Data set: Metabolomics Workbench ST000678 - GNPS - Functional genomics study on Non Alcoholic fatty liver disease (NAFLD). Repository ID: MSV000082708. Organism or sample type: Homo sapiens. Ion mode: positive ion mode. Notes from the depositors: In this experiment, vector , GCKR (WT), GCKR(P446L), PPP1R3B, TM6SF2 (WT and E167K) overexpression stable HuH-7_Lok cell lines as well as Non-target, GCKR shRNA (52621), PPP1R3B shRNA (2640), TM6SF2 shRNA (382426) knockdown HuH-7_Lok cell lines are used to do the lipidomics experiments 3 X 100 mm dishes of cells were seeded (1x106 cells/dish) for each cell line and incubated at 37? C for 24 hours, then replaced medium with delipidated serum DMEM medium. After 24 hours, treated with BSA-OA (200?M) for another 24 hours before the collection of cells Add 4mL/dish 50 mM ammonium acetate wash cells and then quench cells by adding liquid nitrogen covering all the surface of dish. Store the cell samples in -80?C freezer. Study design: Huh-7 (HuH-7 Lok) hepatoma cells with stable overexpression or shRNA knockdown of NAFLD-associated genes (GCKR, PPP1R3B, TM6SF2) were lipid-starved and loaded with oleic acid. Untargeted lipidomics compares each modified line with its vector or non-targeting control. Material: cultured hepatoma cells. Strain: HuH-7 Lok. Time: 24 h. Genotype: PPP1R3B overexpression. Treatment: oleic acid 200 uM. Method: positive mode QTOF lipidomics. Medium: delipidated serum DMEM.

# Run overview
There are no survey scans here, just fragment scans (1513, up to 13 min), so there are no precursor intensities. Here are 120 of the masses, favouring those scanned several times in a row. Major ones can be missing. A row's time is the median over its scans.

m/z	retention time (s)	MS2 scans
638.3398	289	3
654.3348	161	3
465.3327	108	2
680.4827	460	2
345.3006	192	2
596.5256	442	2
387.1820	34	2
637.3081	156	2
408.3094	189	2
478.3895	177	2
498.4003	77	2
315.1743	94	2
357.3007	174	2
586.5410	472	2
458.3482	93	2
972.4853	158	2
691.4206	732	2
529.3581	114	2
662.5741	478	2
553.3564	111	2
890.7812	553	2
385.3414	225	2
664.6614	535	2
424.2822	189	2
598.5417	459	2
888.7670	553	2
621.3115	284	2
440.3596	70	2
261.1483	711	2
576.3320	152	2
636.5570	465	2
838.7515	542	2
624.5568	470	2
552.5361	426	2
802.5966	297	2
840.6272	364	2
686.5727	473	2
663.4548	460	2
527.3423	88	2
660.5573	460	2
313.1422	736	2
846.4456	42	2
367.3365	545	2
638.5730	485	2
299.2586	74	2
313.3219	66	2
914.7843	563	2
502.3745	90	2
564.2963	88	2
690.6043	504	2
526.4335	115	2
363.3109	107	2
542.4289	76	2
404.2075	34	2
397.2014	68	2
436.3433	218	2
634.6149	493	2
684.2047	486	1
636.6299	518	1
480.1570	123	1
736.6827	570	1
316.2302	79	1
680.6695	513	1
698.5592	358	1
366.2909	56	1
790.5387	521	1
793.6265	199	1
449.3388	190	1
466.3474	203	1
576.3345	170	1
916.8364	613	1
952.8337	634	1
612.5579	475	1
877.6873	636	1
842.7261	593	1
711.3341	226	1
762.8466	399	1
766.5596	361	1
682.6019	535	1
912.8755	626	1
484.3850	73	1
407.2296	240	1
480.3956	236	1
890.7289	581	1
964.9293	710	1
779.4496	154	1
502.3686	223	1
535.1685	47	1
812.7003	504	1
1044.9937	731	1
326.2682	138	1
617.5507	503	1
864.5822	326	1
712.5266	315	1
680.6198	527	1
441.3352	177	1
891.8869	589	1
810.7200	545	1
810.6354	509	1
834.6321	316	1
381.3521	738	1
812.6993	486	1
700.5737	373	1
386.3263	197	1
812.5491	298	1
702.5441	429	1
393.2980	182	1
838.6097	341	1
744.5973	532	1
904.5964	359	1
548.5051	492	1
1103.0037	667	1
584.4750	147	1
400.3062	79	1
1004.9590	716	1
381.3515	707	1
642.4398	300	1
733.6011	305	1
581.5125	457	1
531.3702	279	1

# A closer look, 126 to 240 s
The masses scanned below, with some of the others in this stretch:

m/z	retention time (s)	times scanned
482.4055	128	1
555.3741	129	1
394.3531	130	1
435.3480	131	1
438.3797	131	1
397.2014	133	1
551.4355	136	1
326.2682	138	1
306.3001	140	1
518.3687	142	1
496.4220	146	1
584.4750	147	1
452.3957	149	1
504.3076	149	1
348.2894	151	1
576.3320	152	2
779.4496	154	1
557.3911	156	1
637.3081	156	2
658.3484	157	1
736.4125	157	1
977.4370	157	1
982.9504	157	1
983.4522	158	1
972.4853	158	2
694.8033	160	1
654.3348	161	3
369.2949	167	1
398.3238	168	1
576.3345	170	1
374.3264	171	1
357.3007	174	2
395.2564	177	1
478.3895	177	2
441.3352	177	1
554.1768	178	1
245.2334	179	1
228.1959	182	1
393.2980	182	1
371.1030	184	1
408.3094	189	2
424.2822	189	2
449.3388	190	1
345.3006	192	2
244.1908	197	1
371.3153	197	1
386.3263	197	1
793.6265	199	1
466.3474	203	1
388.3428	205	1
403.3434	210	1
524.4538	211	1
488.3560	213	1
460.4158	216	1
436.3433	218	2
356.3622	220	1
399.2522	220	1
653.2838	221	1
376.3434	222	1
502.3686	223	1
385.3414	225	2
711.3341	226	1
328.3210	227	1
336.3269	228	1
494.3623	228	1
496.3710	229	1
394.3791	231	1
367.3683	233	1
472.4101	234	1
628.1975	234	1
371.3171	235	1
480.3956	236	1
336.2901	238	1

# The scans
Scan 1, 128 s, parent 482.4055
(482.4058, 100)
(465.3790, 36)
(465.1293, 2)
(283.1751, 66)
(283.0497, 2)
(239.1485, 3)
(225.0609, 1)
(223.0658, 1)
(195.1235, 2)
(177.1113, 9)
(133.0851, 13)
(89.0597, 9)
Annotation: Ion C25H56NO7+, likely [M+NH4]+ of C25H52O7; structure open. Estimated probability 0.94. Class: Organooxygen compounds.
Annotated peaks:
- 283.1751 C12H27O7+
- 465.3790 C25H53O7+ loss of NH3
- 482.4058 C25H56NO7+ (precursor)
Candidates for C25H52O7 [M+NH4]+, with the chance of each:
- CCCCCCCCCCCCCOCCOCCOCCOCCOCCOCCO, p=22%
- CCCCCCCCCCCC(C)OCCOCCOCCOCCOCCOCCO (in silico), p=10%
- other, p=68%

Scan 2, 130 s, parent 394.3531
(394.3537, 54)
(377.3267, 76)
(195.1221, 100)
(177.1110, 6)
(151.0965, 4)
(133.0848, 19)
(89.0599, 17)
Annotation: Ion C21H48NO5+, likely [M+NH4]+ of C21H44O5; structure open. Estimated probability 0.95.
Annotated peaks:
- 195.1221 C8H19O5+
- 377.3267 C21H45O5+ loss of NH3
- 394.3537 C21H48NO5+ (precursor)
Candidates for C21H44O5 [M+NH4]+, with the chance of each:
- 2-[2-[2-(2-tridecoxyethoxy)ethoxy]ethoxy]ethanol, CCCCCCCCCCCCCOCCOCCOCCOCCO, p=26%
- 2-[2-[2-[2-(11-methyldodecoxy)ethoxy]ethoxy]ethoxy]ethanol, CC(C)CCCCCCCCCCOCCOCCOCCOCCO, p=3%
- other, p=71%

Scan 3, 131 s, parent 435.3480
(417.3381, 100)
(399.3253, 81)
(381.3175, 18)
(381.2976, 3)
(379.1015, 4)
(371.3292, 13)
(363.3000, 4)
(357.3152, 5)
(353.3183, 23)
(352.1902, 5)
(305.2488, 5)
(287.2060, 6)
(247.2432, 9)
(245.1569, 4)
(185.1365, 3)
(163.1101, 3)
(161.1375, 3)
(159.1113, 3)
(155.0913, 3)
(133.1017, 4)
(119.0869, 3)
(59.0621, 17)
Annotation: Composition C27H47O4+; not identified further. This ion alone may not settle the call. Estimated probability 0.93.
Annotated peaks:
- 133.1017 C10H13+
- 247.2432 C18H31+
- 305.2488 C20H33O2+
- 357.3152 C25H41O+ loss of C2H6O3
- 371.3292 C26H43O+ loss of CH2O2 + H2O
- 399.3253 C27H43O2+ loss of 2 H2O
- 417.3381 C27H45O3+ loss of H2O

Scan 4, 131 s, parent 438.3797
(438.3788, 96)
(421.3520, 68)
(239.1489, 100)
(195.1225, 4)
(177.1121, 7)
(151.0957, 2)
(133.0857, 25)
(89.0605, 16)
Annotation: Ion C23H52NO6+, likely [M+NH4]+ of C23H48O6; structure open. Estimated probability 0.98.
Annotated peaks:
- 239.1489 C10H23O6+
- 421.3520 C23H49O6+ loss of NH3
- 438.3788 C23H52NO6+ (precursor)
Candidates for C23H48O6 [M+NH4]+, with the chance of each:
- 2-[2-[2-[2-(2-tridecoxyethoxy)ethoxy]ethoxy]ethoxy]ethanol, CCCCCCCCCCCCCOCCOCCOCCOCCOCCO, p=20%
- CCCCCCCCCCCC(C)OCCOCCOCCOCCOCCO (in silico), p=8%
- CC(C)CC(C)CCCC(C)CCOCCOCCOCCOCCOCCO, p=3%
- other, p=69%

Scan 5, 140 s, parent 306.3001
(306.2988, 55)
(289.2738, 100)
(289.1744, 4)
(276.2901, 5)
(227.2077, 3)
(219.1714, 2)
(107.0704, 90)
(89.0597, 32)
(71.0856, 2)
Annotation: Ion C17H40NO3+, likely [M+NH4]+ of C17H36O3; structure open. Estimated probability 0.95.
Annotated peaks:
- 107.0704 C4H11O3+
- 289.2738 C17H37O3+ loss of NH3
- 306.2988 C17H40NO3+ (precursor)
Candidates for C17H36O3 [M+NH4]+, with the chance of each:
- 2-(2-tridecoxyethoxy)ethanol, CCCCCCCCCCCCCOCCOCCO, p=44%
- 2-[2-(11-methyldodecoxy)ethoxy]ethanol, CC(C)CCCCCCCCCCOCCOCCO, p=3%
- other, p=53%

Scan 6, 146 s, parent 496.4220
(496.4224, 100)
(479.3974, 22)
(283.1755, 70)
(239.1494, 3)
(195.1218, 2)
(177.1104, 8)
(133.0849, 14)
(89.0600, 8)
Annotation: Ion C26H58NO7+, likely [M+NH4]+ of C26H54O7; structure open. Estimated probability 0.99.
Annotated peaks:
- 283.1755 C12H27O7+
- 496.4224 C26H58NO7+ (precursor)

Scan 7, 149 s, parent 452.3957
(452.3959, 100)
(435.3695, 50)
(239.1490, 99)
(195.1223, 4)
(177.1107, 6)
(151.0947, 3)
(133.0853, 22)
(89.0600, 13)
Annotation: Ion C24H54NO6+, likely [M+NH4]+ of C24H50O6; structure open. Estimated probability 0.98.
Annotated peaks:
- 239.1490 C10H23O6+
- 435.3695 C24H51O6+ loss of NH3
- 452.3959 C24H54NO6+ (precursor)
Candidates for C24H50O6 [M+NH4]+, with the chance of each:
- CCCCCCCCCCCCCCOCCOCCOCCOCCOCCO, p=43%
- CCCCCCCCCCCCC(C)OCCOCCOCCOCCOCCO (in silico), p=5%
- other, p=52%

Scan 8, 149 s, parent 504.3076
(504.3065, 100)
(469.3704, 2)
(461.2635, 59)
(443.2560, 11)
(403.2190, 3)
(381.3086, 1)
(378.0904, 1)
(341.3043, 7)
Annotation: C23H48NO7P, seen as [M+Na]+: LPE 18:0. The spectrum gives chain length, not branching or attachment site.
Annotated peaks:
- 341.3043 C21H41O3+
- 461.2635 C21H43NaO7P+ loss of C2H5N
- 504.3065 C23H48NNaO7P+ (precursor)

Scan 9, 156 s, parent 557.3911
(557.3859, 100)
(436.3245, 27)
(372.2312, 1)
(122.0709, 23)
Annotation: Ion C32H53N4O2S+, likely [M]+ of C32H53N4O2S; structure open. Estimated probability 0.95.
Annotated peaks:
- 122.0709 C6H8N3+
- 436.3245 C26H46NO2S+
- 557.3859 C32H53N4O2S+ (precursor)
Candidates for C32H53N4O2S [M]+, with the chance of each:
- CCCCCCCCC=CCCCCCCCCCC(=O)OCCc1sc[n+](Cc2cnc(C)nc2N)c1C (in silico), p=12%
- CCCCCCCCC=CCCCCCCCCCC(=O)Nc1nc(C)ncc1C[n+]1csc(CCO)c1C (in silico), p=8%
- other, p=80%

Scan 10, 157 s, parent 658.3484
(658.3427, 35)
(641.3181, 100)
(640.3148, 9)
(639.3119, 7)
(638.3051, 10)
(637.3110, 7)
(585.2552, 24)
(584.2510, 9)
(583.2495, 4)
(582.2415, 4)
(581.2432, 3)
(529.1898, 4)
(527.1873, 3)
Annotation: Mass differences fit NH3 to 641.3181. Tentative formulas, best first: C36H49N3NaO7+, score 0.14.

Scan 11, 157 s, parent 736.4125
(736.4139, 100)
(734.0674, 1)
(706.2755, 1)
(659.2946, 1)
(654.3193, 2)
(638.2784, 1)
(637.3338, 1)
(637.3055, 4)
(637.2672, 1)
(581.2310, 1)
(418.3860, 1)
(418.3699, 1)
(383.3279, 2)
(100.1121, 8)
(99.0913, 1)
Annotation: Ion C41H51FN9O3+; neutral C41H50FN9O3, RDBE 21; structure open.
Annotated peaks:
- 99.0913 C5H11N2+
- 100.1121 C6H14N+
- 581.2310 C30H28FN9O3+•
- 637.3055 C35H38FN8O3+ loss of C6H13N
- 654.3193 C39H39FN8O+•
- 736.4139 C41H51FN9O3+ (precursor)

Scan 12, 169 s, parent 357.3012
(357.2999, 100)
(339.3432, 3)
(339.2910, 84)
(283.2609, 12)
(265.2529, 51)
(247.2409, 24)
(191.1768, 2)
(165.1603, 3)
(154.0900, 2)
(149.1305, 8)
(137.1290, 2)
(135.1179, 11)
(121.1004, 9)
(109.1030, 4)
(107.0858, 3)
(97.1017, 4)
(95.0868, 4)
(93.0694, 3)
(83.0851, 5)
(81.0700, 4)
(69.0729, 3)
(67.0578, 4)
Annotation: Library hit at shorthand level: MG 18:1 | C21H40O4 | [M+H]+.
Annotated peaks:
- 81.0700 C6H9+
- 83.0851 C6H11+
- 93.0694 C7H9+
- 97.1017 C7H13+
- 107.0858 C8H11+
- 121.1004 C9H13+
- 247.2409 C18H31+
- 265.2529 C18H33O+ loss of C3H8O3
- 339.2910 C21H39O3+ loss of H2O
- 357.2999 C21H41O4+ (precursor)

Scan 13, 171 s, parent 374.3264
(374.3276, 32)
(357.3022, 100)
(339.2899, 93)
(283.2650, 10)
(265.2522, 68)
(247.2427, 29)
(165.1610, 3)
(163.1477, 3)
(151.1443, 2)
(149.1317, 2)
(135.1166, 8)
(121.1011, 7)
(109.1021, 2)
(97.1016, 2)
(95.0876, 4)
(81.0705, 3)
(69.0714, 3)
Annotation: Comes out with scan 12, and together they fit one molecule, C21H40O4, as [M+H]+ there and [M+NH4]+ here. That would make the ion C21H44NO4+.
Annotated peaks:
- 121.1011 C9H13+
- 135.1166 C10H15+
- 247.2427 C18H31+
- 265.2522 C18H33O+
- 339.2899 C21H39O3+ loss of H2O + NH3
- 374.3276 C21H44NO4+ (precursor)

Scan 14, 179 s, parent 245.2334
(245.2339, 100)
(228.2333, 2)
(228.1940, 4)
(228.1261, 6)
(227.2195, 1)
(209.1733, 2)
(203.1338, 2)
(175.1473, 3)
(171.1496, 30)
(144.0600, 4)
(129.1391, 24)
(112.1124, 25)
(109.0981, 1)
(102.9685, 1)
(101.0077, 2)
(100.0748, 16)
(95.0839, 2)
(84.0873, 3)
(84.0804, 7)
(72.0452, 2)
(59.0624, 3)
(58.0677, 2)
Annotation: Tentative: N1-acetylspermine (C12H28N4O, [M+H]+), CC(O)=NCCCNCCCCNCCCN, or a close isomer.
Annotated peaks:
- 72.0452 C3H6NO+
- 84.0804 C5H10N+
- 100.0748 C5H10NO+
- 112.1124 C7H14N+
- 129.1391 C7H17N2+
- 171.1496 C9H19N2O+ loss of C3H10N2
- 245.2339 C12H29N4O+ (precursor)

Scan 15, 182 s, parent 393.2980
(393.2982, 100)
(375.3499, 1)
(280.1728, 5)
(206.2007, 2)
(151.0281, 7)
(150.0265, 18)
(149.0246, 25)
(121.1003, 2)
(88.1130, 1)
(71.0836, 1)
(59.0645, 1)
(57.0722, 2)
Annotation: Composition C22H42NaO4+; not identified further. This ion alone may not settle the call.

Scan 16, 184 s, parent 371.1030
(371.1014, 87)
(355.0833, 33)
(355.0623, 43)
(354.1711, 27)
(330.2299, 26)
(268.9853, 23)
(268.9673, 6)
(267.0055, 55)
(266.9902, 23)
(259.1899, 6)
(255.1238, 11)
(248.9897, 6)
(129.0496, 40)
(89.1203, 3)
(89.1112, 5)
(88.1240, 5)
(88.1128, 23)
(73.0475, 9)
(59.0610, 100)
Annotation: Reads as siloxane background ion. This scan alone may not settle the call. Estimated probability 0.93.

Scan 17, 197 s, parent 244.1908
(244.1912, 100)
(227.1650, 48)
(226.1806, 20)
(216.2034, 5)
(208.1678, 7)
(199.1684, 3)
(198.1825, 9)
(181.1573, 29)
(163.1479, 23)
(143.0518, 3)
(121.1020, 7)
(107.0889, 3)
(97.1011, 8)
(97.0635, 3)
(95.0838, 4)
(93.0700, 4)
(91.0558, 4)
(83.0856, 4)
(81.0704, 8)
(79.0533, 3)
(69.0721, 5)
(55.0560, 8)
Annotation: Composition C13H26NO3+; not identified further. Estimated probability 1.00.
Annotated peaks:
- 79.0533 C6H7+
- 81.0704 C6H9+
- 83.0856 C6H11+
- 93.0700 C7H9+
- 97.1011 C7H13+
- 121.1020 C9H13+
- 163.1479 C12H19+
- 199.1684 C12H23O2+ loss of CH3NO
- 226.1806 C13H24NO2+ loss of H2O
- 227.1650 C13H23O3+ loss of NH3
- 244.1912 C13H26NO3+ (precursor)
Candidates for C13H25NO3 [M+H]+, with the chance of each:
- 13-amino-13-oxotridecanoic acid, NC(=O)CCCCCCCCCCCC(=O)O (in silico), p=11%
- other, p=89%

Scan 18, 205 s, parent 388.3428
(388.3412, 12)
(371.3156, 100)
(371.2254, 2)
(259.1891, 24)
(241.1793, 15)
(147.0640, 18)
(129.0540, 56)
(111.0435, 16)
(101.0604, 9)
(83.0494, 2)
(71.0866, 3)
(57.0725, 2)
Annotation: Composition C22H46NO4+; not identified further. Estimated probability 1.00.
Annotated peaks:
- 101.0604 C5H9O2+
- 111.0435 C6H7O2+
- 129.0540 C6H9O3+
- 259.1891 C14H27O4+
- 371.3156 C22H43O4+ loss of NH3
- 388.3412 C22H46NO4+ (precursor)

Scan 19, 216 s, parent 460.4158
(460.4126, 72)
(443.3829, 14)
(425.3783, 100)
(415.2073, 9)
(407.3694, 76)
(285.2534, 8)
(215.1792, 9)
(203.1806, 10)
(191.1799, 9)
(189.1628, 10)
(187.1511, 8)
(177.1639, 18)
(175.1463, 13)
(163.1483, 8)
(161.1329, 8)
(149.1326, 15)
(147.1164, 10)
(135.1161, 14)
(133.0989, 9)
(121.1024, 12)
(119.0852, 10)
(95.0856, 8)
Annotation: Ion C30H54NO2+, likely [M+NH4]+ of C30H50O2; structure open. Estimated probability 0.95.
Annotated peaks:
- 95.0856 C7H11+
- 119.0852 C9H11+
- 135.1161 C10H15+
- 147.1164 C11H15+
- 149.1326 C11H17+
- 161.1329 C12H17+
- 163.1483 C12H19+
- 177.1639 C13H21+
- 189.1628 C14H21+
- 191.1799 C14H23+
- 203.1806 C15H23+
- 215.1792 C16H23+
- 407.3694 C30H47+ loss of 2 H2O + NH3
- 425.3783 C30H49O+ loss of H2O + NH3
- 460.4126 C30H54NO2+ (precursor)
Candidates for C30H50O2 [M+NH4]+, with the chance of each:
- diepoxysqualene, CC(=CCCC=C(C)CCC=C(C)CCC1OC1(C)C)CCC=C(C)CCC1OC1(C)C, p=21%
- CC(=CCCC=C(C)CCC1OC1(C)C)CCC=C(C)CCC=C(C)CCC1OC1(C)C, p=4%
- Lup-20(29)-ene-2alpha,3beta-diol, C=C(C)C1CCC2(C)CCC3(C)C(CCC4C5(C)CC(O)C(O)C(C)(C)C5CCC43C)C12, p=3%
- other, p=72%

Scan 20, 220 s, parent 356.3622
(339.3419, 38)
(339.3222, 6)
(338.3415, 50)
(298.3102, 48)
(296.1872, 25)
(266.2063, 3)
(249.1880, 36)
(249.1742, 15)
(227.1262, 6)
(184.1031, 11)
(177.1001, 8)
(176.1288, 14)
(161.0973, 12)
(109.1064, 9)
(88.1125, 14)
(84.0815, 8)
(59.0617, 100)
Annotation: Small ions: 88.1125 C5H14N+, 84.0815 C5H10N+.

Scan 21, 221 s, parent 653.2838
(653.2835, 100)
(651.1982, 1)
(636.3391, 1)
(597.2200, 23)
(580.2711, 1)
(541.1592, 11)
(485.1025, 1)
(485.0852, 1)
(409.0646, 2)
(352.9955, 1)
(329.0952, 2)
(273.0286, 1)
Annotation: Best formula C36H39F3N2O6 as [M+H]+; not identified further.
Annotated peaks:
- 541.1592 C28H24F3N2O6+
- 597.2200 C32H32F3N2O6+ loss of C4H8
- 653.2835 C36H40F3N2O6+ (precursor)

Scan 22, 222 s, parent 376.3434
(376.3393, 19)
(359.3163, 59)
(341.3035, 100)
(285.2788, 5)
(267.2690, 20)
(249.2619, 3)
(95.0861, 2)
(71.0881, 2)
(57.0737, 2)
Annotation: Ion C21H46NO4+, likely [M+NH4]+ of C21H42O4; structure open. Estimated probability 1.00.
Annotated peaks:
- 267.2690 C18H35O+
- 285.2788 C18H37O2+ loss of C3H9NO2
- 341.3035 C21H41O3+ loss of H2O + NH3
- 359.3163 C21H43O4+ loss of NH3
- 376.3393 C21H46NO4+ (precursor)

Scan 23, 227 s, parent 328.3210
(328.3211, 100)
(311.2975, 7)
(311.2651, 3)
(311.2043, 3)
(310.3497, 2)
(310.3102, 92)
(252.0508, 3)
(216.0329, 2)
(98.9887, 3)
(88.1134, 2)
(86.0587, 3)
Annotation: Composition C20H42NO2+; not identified further. Estimated probability 0.94.
Annotated peaks:
- 310.3102 C20H40NO+ loss of H2O
- 328.3211 C20H42NO2+ (precursor)
Candidates for C20H41NO2 [M+H]+, with the chance of each:
- N,N-Dimethylsphingosine, CCCCCCCCCCCCCC=CC(O)C(CO)N(C)C, p=10%
- 6-(tetradecylamino)hexanoic acid, CCCCCCCCCCCCCCNCCCCCC(=O)O, p=4%
- other, p=86%

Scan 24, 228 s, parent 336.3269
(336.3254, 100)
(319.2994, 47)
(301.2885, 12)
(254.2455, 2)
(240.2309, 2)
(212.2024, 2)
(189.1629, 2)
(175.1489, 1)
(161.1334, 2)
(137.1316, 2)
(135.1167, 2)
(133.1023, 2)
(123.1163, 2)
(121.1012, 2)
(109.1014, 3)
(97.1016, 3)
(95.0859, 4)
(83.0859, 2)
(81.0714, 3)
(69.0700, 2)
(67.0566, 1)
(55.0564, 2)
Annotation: Composition C22H42NO+; not identified further. Estimated probability 0.99.
Annotated peaks:
- 69.0700 C5H9+
- 83.0859 C6H11+
- 95.0859 C7H11+
- 97.1016 C7H13+
- 109.1014 C8H13+
- 121.1012 C9H13+
- 123.1163 C9H15+
- 135.1167 C10H15+
- 301.2885 C22H37+ loss of H2O + NH3
- 319.2994 C22H39O+ loss of NH3
- 336.3254 C22H42NO+ (precursor)

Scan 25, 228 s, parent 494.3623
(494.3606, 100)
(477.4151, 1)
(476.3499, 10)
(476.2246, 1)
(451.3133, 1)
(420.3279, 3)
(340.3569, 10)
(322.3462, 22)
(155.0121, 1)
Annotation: [M+H]+ of LPE O-20:1, C25H52NO6P. Estimated probability 0.91.
Annotated peaks:
- 322.3462 C22H44N+
- 340.3569 C22H46NO+
- 476.3499 C25H51NO5P+ loss of H2O
- 494.3606 C25H53NO6P+ (precursor)

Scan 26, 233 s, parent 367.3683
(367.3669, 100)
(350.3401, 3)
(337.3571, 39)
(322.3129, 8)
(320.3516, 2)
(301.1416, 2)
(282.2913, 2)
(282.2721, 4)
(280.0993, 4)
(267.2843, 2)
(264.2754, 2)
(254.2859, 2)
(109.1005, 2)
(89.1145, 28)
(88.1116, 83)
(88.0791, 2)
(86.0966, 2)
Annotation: Mass differences fit CH2O to 337.3571. Small ions: 88.1116 C5H14N+.

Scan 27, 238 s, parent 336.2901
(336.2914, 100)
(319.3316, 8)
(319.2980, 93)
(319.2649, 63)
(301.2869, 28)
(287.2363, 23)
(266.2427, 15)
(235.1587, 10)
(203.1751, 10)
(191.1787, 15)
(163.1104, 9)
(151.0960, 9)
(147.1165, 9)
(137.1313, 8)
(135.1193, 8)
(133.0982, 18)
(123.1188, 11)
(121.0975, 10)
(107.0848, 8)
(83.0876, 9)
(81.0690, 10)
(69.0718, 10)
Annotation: Best ion formula, uncertain: C21H38NO2+. This spectrum alone may not be enough to confirm it.

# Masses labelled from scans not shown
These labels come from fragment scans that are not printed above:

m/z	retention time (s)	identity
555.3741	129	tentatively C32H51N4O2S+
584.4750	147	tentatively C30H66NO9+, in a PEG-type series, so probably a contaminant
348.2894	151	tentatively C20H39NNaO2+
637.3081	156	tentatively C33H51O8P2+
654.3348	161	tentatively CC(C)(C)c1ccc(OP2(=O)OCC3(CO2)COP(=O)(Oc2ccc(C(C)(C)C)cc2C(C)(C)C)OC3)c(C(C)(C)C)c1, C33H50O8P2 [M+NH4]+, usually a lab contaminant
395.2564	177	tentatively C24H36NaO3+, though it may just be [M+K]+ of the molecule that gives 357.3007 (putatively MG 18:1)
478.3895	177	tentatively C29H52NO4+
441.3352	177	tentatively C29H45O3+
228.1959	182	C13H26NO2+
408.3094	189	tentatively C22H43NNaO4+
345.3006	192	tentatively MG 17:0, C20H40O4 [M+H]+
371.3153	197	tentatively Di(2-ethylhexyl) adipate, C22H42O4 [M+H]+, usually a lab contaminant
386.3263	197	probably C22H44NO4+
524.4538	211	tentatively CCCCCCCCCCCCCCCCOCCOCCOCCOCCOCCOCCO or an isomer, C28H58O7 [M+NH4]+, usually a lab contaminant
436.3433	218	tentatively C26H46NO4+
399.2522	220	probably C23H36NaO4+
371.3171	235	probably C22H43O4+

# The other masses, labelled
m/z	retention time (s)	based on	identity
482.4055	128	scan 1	probably C25H52O7 [M+NH4]+, in a PEG-type series, so probably a contaminant
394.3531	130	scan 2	probably C21H44O5 [M+NH4]+, in a PEG-type series, so probably a contaminant
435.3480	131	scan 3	probably C27H47O4+
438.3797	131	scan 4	probably C23H48O6 [M+NH4]+, in a PEG-type series, so probably a contaminant
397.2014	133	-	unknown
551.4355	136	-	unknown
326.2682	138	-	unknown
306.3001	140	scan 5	probably C17H36O3 [M+NH4]+, in a PEG-type series, so probably a contaminant
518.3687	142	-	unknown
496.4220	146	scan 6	probably C26H54O7 [M+NH4]+, in a PEG-type series, so probably a contaminant
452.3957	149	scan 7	probably C24H50O6 [M+NH4]+, in a PEG-type series, so probably a contaminant
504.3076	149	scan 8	putatively LPE 18:0, C23H48NO7P [M+Na]+
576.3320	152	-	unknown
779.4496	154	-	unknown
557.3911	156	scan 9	probably C32H53N4O2S [M]+
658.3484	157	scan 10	unknown
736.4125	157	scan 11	C41H51FN9O3+
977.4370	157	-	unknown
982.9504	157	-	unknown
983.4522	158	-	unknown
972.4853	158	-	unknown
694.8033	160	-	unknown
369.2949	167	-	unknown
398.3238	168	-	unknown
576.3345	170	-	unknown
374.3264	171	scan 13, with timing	probably [M+NH4]+ of the molecule that gives 357.3007 (putatively MG 18:1)
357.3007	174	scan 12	putatively MG 18:1, C21H40O4 [M+H]+
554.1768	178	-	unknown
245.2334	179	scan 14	tentatively N1-acetylspermine or an isomer, C12H28N4O [M+H]+
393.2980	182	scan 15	probably C22H42NaO4+
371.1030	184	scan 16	probably a siloxane background ion
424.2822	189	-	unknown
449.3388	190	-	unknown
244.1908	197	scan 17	C13H26NO3+
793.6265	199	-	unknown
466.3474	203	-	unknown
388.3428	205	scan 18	C22H46NO4+
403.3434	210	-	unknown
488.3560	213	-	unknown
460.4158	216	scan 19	probably C30H50O2 [M+NH4]+
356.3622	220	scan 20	unknown
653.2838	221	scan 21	probably C36H39F3N2O6 [M+H]+
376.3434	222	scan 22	probably C21H42O4 [M+NH4]+
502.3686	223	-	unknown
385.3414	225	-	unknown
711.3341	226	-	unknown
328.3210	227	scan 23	C20H42NO2+
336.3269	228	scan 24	C22H42NO+
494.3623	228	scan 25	LPE O-20:1, C25H52NO6P [M+H]+
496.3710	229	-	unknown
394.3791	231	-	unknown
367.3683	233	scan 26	unknown
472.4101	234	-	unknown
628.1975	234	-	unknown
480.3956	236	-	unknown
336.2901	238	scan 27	tentatively C21H38NO2+

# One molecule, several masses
- At 174 s, 2 masses probably come from one molecule, putatively MG 18:1 (C21H40O4): 357.3007 [M+H]+ and 374.3264 [M+NH4]+.